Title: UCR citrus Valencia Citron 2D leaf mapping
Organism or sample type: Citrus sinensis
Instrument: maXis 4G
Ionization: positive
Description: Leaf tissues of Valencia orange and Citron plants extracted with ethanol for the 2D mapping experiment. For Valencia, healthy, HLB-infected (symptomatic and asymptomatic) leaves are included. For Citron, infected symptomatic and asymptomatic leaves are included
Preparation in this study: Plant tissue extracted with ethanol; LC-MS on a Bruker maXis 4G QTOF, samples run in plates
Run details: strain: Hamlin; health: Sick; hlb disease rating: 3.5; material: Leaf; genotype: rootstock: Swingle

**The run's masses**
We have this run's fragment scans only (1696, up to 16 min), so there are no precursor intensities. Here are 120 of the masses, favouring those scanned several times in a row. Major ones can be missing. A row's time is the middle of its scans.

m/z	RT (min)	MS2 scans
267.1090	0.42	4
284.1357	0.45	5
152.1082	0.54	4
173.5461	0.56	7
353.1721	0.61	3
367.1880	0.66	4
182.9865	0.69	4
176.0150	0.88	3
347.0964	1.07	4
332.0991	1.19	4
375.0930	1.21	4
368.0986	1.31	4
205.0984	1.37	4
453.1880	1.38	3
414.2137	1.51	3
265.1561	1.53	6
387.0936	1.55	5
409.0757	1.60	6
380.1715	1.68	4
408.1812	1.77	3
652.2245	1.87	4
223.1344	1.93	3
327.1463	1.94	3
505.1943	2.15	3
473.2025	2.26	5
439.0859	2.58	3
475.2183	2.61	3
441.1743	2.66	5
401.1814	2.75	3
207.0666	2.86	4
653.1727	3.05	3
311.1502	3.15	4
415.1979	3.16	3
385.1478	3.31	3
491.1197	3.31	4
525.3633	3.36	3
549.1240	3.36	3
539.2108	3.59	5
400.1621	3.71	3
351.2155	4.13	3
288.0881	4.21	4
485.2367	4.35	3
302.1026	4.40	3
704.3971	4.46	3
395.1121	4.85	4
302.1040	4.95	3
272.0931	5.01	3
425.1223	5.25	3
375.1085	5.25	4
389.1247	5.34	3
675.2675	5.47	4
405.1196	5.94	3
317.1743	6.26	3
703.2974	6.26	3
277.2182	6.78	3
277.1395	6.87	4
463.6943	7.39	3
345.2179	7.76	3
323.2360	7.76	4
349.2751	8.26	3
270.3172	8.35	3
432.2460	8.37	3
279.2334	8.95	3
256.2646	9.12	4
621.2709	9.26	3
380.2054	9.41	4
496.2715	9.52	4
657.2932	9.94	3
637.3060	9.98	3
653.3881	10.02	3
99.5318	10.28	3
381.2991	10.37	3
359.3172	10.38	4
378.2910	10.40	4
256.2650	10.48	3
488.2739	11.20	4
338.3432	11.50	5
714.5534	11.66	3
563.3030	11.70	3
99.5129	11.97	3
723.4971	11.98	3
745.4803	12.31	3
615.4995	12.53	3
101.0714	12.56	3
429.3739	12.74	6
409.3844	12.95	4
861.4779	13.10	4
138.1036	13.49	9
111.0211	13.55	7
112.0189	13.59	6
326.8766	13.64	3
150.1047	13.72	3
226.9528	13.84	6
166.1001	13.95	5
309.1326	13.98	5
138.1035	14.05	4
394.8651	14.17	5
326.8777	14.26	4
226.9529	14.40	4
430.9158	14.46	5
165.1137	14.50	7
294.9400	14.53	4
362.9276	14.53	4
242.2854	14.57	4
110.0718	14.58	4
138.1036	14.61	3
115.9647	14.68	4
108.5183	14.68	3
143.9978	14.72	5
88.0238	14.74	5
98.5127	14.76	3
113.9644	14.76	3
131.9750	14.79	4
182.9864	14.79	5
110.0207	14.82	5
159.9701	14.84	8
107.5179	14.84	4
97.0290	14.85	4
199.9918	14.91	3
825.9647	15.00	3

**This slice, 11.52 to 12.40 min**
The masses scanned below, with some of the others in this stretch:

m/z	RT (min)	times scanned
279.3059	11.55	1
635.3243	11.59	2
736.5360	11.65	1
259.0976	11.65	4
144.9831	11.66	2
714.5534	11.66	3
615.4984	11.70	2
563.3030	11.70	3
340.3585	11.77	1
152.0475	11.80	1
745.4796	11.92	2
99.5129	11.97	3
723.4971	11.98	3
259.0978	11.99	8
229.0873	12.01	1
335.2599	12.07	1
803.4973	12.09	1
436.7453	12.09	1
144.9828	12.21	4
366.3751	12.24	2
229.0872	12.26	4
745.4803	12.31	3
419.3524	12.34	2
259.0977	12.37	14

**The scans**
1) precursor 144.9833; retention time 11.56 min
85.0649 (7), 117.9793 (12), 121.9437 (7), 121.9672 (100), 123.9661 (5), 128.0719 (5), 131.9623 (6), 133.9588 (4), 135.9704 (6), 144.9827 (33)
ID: Reads as inorganic or metal-containing ion. A better scan would help confirm this. Confidence 0.50.

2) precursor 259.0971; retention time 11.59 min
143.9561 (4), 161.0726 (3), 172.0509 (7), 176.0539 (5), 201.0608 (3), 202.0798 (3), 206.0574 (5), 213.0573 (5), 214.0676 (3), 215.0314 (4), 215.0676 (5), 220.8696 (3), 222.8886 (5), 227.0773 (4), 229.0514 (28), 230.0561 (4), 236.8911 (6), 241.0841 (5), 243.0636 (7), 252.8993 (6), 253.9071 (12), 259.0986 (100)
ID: Best ion formula, uncertain: C15H15O4+.

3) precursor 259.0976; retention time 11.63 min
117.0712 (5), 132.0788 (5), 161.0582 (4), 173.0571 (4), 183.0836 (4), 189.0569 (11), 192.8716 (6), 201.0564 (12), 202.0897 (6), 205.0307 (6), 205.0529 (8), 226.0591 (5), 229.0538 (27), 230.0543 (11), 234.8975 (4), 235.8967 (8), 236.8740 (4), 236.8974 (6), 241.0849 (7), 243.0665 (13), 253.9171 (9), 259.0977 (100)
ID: Likely formula C15H14O4 ([M+H]+, ion C15H15O4+).

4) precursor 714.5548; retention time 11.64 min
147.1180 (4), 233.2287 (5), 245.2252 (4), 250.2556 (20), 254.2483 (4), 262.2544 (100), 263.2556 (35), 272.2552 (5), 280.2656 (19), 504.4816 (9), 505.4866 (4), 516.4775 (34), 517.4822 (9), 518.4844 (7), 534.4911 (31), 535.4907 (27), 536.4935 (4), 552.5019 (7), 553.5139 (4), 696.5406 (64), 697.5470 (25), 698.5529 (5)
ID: Tentatively the lipid HexCer 34:2;O3 (C40H75NO9, [M+H]+). Confidence 0.60.
Annotated peaks:
- 245.2252 C18H29+
- 254.2483 C16H32NO+
- 262.2544 C18H32N+
- 280.2656 C18H34NO+
- 504.4816 C33H62NO2+
- 516.4775 C34H62NO2+ (C6H14O7 lost)
- 534.4911 C34H64NO3+ (C6H12O6 lost)
- 535.4907 C38H63O+
- 552.5019 C34H66NO4+ (C6H10O5 lost)
- 553.5139 C35H69O4+ (C5H7NO5 lost)
- 696.5406 C40H74NO8+ (H2O lost)

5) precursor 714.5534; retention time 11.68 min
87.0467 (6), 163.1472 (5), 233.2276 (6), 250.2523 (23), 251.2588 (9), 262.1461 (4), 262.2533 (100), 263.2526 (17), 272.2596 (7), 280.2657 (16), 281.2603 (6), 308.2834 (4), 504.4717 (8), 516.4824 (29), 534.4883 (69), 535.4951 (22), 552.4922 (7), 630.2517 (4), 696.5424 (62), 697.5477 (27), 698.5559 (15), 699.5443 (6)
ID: Tentatively the lipid HexCer 34:2;O3 (C40H75NO9, [M+H]+). Confidence 0.59.
Annotated peaks:
- 163.1472 C12H19+
- 233.2276 C17H29+
- 250.2523 C17H32N+
- 262.2533 C18H32N+
- 272.2596 C16H34NO2+
- 280.2657 C18H34NO+
- 534.4883 C34H64NO3+ (C6H12O6 lost)
- 696.5424 C40H74NO8+ (H2O lost)

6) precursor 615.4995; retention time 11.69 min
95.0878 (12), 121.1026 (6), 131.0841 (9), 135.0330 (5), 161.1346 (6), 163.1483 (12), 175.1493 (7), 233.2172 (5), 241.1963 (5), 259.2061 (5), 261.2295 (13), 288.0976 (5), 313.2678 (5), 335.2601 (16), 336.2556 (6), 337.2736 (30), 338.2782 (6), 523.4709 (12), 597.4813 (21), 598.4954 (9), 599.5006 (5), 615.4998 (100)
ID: Likely formula C39H66O5 ([M+H]+, ion C39H67O5+).

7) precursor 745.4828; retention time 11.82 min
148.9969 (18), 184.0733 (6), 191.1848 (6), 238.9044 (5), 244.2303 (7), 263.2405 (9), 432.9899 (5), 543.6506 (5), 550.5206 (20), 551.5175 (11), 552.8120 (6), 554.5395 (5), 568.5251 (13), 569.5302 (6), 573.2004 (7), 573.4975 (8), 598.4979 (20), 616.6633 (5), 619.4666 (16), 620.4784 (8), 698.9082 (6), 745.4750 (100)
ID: Best ion formula, uncertain: C41H71NaO8P+. This ion alone may not settle the call.

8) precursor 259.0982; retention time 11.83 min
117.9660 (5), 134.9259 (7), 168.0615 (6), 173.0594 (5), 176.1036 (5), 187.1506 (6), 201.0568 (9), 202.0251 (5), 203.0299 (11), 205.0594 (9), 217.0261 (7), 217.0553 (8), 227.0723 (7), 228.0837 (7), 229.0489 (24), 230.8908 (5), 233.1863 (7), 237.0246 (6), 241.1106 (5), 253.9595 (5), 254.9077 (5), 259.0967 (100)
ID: The ion is C15H15O4+. A better scan would help confirm this.

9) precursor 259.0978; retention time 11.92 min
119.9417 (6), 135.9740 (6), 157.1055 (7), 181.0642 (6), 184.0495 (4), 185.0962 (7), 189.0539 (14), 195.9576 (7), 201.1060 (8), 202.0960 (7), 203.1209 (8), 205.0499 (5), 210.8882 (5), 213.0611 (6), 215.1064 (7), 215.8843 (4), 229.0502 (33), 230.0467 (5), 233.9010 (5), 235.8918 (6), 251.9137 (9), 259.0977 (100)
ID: The ion is C15H15O4+. A better scan would help confirm this.

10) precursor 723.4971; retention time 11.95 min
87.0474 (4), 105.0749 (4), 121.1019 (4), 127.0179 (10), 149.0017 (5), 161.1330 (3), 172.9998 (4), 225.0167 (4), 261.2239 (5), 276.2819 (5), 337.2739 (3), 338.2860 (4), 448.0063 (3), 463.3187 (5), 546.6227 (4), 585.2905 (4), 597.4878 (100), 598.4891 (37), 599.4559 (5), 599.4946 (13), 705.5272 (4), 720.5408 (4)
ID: Likely formula C41H71O8P ([M+H]+, ion C41H72O8P+). Confidence 0.75. Class: Glycerophospholipids.
Structure candidates for C41H71O8P [M+H]+, most likely first:
- CCC=CCC=CCC=CCCCCCCCC(=O)OC(COC(=O)CCCCCCCC=CCC=CCCCCC)COP(=O)(O)OCC (0.10)
- CCC=CCC=CCC=CCC=CCCCCCCCCC(=O)OC(COC(=O)CCCCCCCC=CCCCC)COP(=O)(O)OCC (0.09)
- CCC=CCC=CCC=CCC=CCCCCCCC(=O)OC(COC(=O)CCCCCCCC=CCCCCCC)COP(=O)(O)OCC (0.09)
- CCC=CCC=CCC=CCCCCCCCCCC(=O)OC(COC(=O)CCCCCCCC=CCC=CCCC)COP(=O)(O)OCC (0.08)
- CCC=CCC=CCC=CCCCCCC(=O)OC(COC(=O)CCCCCCCCCC=CCC=CCCCCC)COP(=O)(O)OCC (0.08)
- not listed (0.56)
Annotated peaks:
- 121.1019 C9H13+
- 463.3187 C24H48O6P+

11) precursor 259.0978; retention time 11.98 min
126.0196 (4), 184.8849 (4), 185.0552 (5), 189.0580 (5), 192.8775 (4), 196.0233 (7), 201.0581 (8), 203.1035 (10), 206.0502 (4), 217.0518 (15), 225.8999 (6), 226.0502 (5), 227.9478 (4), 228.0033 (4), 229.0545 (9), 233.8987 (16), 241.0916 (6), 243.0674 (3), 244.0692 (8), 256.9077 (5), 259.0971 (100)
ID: The ion is C15H15O4+. A better scan would help confirm this.

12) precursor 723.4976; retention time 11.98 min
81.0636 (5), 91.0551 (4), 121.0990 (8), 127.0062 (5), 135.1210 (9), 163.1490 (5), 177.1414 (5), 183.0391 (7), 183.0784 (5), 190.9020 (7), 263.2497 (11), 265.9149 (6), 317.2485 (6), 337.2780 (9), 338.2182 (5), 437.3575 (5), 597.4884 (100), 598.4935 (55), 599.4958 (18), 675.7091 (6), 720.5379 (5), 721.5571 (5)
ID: Best ion formula, uncertain: C41H72O8P+. Confidence 0.65.
Structure candidates for C41H71O8P [M+H]+, most likely first:
- CCC=CCC=CCC=CCC=CCCCCCCCCC(=O)OC(COC(=O)CCCCCCCC=CCCCC)COP(=O)(O)OCC (0.09)
- CCC=CCC=CCC=CCC=CCCCCCCC(=O)OC(COC(=O)CCCCCCCC=CCCCCCC)COP(=O)(O)OCC (0.08)
- CCC=CCC=CCC=CCCCCCCCCCC(=O)OC(COC(=O)CCCCCCCC=CCC=CCCC)COP(=O)(O)OCC (0.07)
- CCC=CCC=CCC=CCCCCCC(=O)OC(COC(=O)CCCCCCCCCC=CCC=CCCCCC)COP(=O)(O)OCC (0.07)
- CCC=CCC=CCC=CCC=CCCCCC(=O)OC(COC(=O)CCCCCCCC=CCCCCCCCC)COP(=O)(O)OCC (0.07)
- not listed (0.62)
Annotated peaks:
- 91.0551 C7H7+
- 163.1490 C12H19+
- 183.0784 C6H16O4P+
- 317.2485 C21H33O2+

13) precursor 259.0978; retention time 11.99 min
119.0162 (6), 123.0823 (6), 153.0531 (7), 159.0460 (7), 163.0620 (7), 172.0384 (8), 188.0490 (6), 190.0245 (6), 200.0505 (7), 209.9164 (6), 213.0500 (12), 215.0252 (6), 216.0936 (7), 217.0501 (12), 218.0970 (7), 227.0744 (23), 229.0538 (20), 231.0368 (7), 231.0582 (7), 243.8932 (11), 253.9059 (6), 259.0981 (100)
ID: The ion is C15H15O4+. A better scan would help confirm this.

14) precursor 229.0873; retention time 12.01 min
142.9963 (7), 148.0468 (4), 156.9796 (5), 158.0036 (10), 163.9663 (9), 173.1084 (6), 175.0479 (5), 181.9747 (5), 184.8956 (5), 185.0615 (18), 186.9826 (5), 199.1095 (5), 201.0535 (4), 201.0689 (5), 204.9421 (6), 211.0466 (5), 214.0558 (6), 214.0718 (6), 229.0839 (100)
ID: The ion is C14H13O3+. A better scan would help confirm this.

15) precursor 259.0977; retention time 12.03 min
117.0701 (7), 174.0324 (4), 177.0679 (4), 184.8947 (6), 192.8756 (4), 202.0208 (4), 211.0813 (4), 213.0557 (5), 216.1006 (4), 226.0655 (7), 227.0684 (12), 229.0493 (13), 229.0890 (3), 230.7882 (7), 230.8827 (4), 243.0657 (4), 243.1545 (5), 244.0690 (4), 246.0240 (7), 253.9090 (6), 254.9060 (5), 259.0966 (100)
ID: Likely formula C15H14O4 ([M+H]+, ion C15H15O4+).

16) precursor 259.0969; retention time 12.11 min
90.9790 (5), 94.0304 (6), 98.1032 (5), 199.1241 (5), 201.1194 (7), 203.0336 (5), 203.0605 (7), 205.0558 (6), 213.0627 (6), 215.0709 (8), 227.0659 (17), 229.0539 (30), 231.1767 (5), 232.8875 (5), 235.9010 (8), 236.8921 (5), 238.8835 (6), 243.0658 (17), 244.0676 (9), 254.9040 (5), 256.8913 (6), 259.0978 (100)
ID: Best ion formula, uncertain: C15H15O4+.

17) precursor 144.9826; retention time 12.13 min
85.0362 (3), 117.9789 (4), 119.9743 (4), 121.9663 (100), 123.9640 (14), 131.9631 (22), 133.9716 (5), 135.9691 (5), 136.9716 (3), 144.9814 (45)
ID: Reads as inorganic or metal-containing ion. Confidence 0.80.

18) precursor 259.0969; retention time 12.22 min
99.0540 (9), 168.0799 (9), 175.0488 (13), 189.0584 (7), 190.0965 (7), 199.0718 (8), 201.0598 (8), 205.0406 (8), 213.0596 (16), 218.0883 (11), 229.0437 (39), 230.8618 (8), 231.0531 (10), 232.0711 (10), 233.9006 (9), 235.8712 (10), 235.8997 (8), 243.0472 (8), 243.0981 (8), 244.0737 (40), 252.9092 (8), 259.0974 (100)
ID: Best ion formula, uncertain: C15H15O4+.

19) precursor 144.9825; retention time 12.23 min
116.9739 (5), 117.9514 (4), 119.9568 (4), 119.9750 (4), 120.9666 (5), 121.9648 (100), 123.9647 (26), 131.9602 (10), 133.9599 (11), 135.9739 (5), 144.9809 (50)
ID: Reads as inorganic or metal-containing ion. Confidence 0.80.

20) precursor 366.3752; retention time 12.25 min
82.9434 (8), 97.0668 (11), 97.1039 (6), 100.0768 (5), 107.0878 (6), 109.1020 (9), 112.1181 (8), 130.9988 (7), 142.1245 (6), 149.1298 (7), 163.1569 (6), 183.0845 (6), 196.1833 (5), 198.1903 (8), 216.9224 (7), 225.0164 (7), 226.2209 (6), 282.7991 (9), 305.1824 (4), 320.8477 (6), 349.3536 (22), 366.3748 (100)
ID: The ion is C24H48NO+. A better scan would help confirm this.

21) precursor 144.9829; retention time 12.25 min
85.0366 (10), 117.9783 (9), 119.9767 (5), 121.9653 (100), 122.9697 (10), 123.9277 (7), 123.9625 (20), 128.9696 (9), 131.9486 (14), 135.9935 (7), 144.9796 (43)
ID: Best ion formula, uncertain: C5H2N2NaS+. A better scan would help confirm this. Some main peaks are unassigned, so the spectrum may be mixed.

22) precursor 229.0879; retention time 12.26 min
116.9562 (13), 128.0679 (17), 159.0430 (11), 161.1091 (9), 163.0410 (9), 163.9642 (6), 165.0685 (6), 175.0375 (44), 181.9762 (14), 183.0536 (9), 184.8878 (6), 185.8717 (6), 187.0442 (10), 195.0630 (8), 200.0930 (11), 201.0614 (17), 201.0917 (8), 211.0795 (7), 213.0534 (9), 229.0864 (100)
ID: Best ion formula, uncertain: C14H13O3+. A better scan would help confirm this.

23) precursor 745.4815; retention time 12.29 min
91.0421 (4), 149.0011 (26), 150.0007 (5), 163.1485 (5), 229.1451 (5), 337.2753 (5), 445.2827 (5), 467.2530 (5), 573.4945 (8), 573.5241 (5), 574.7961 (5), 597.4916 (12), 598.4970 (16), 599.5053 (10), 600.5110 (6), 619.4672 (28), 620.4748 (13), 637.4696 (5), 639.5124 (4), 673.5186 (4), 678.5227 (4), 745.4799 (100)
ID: Likely formula C41H71O8P ([M+Na]+, ion C41H71NaO8P+). This ion alone may not settle the call. Confidence 0.77.
Annotated peaks:
- 163.1485 C12H19+
- 229.1451 C12H21O4+
- 337.2753 C21H37O3+
- 597.4916 C39H65O4+ (C2H6NaO4P lost)
- 745.4799 C41H71NaO8P+ (precursor)

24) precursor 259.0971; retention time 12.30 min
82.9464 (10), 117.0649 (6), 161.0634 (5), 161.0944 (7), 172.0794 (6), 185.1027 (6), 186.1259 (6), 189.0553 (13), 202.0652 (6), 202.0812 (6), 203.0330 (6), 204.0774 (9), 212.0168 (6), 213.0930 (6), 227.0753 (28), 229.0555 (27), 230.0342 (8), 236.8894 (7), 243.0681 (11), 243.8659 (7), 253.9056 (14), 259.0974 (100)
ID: Best ion formula, uncertain: C15H15O4+.

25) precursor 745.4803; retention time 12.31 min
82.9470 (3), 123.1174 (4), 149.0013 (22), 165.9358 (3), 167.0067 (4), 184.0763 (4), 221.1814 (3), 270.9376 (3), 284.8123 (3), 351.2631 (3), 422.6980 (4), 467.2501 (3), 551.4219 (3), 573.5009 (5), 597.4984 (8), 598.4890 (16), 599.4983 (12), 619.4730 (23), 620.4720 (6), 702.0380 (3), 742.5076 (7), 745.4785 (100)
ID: Likely formula C41H71O8P ([M+Na]+, ion C41H71NaO8P+). This ion alone may not settle the call. Confidence 0.78.
Annotated peaks:
- 123.1174 C9H15+
- 167.0067 C2H9NaO5P+
- 467.2501 C23H41NaO6P+
- 573.5009 C39H66NaO+ (C2H5O7P lost)
- 745.4785 C41H71NaO8P+ (precursor)

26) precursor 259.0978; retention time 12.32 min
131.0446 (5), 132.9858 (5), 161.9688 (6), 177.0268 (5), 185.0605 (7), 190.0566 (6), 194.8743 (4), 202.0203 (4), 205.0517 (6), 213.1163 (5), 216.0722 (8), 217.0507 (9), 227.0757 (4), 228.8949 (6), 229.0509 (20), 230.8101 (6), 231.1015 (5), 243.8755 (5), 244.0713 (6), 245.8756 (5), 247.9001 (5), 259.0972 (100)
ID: Best ion formula, uncertain: C15H15O4+.

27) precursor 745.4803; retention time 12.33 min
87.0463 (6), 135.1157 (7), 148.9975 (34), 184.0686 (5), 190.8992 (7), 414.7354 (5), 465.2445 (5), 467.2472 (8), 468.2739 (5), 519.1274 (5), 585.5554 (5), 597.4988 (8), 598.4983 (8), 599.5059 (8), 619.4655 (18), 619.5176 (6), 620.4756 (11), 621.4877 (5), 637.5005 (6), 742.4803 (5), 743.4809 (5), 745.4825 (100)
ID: Best ion formula, uncertain: C41H71NaO8P+. This ion alone may not settle the call.

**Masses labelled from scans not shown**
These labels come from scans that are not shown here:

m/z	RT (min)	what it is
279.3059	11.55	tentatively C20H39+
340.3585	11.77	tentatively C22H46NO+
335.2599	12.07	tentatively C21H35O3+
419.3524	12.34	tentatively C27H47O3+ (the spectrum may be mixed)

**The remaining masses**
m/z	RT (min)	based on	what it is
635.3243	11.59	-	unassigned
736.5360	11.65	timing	probably [M+Na]+ of the molecule that gives 714.5534 (tentatively HexCer 34:2;O3)
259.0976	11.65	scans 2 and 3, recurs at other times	probably C15H14O4 [M+H]+ (perhaps background, or a peak's tail)
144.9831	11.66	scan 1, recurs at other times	probably an inorganic or metal-containing ion (perhaps background, or a peak's tail)
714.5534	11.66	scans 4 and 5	tentatively HexCer 34:2;O3, C40H75NO9 [M+H]+
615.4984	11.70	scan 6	probably C39H66O5 [M+H]+
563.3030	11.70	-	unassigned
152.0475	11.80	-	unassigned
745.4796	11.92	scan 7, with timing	probably [M+Na]+ of the molecule that gives 723.4971 (C41H71O8P)
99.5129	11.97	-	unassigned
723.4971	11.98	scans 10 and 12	probably C41H71O8P [M+H]+
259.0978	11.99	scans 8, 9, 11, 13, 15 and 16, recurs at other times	probably C15H14O4 [M+H]+ (perhaps background, or a peak's tail)
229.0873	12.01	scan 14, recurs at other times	probably C14H13O3+ (perhaps background, or a peak's tail)
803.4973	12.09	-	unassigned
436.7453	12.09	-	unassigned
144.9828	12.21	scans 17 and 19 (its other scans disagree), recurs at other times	probably an inorganic or metal-containing ion (perhaps background, or a peak's tail)
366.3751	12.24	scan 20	probably C24H48NO+
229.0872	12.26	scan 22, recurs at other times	tentatively C14H13O3+ (perhaps background, or a peak's tail)
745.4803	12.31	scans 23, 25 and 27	probably C41H71O8P [M+Na]+
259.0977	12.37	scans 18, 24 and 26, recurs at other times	tentatively C15H15O4+ (perhaps background, or a peak's tail)

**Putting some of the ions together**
- At 11.66 min, 2 masses probably come from one molecule, tentatively HexCer 34:2;O3 (C40H75NO9): 714.5534 [M+H]+ and 736.5360 [M+Na]+.
- At 11.98 min, 2 masses probably come from one molecule, C41H71O8P: 723.4971 [M+H]+ and 745.4796 [M+Na]+.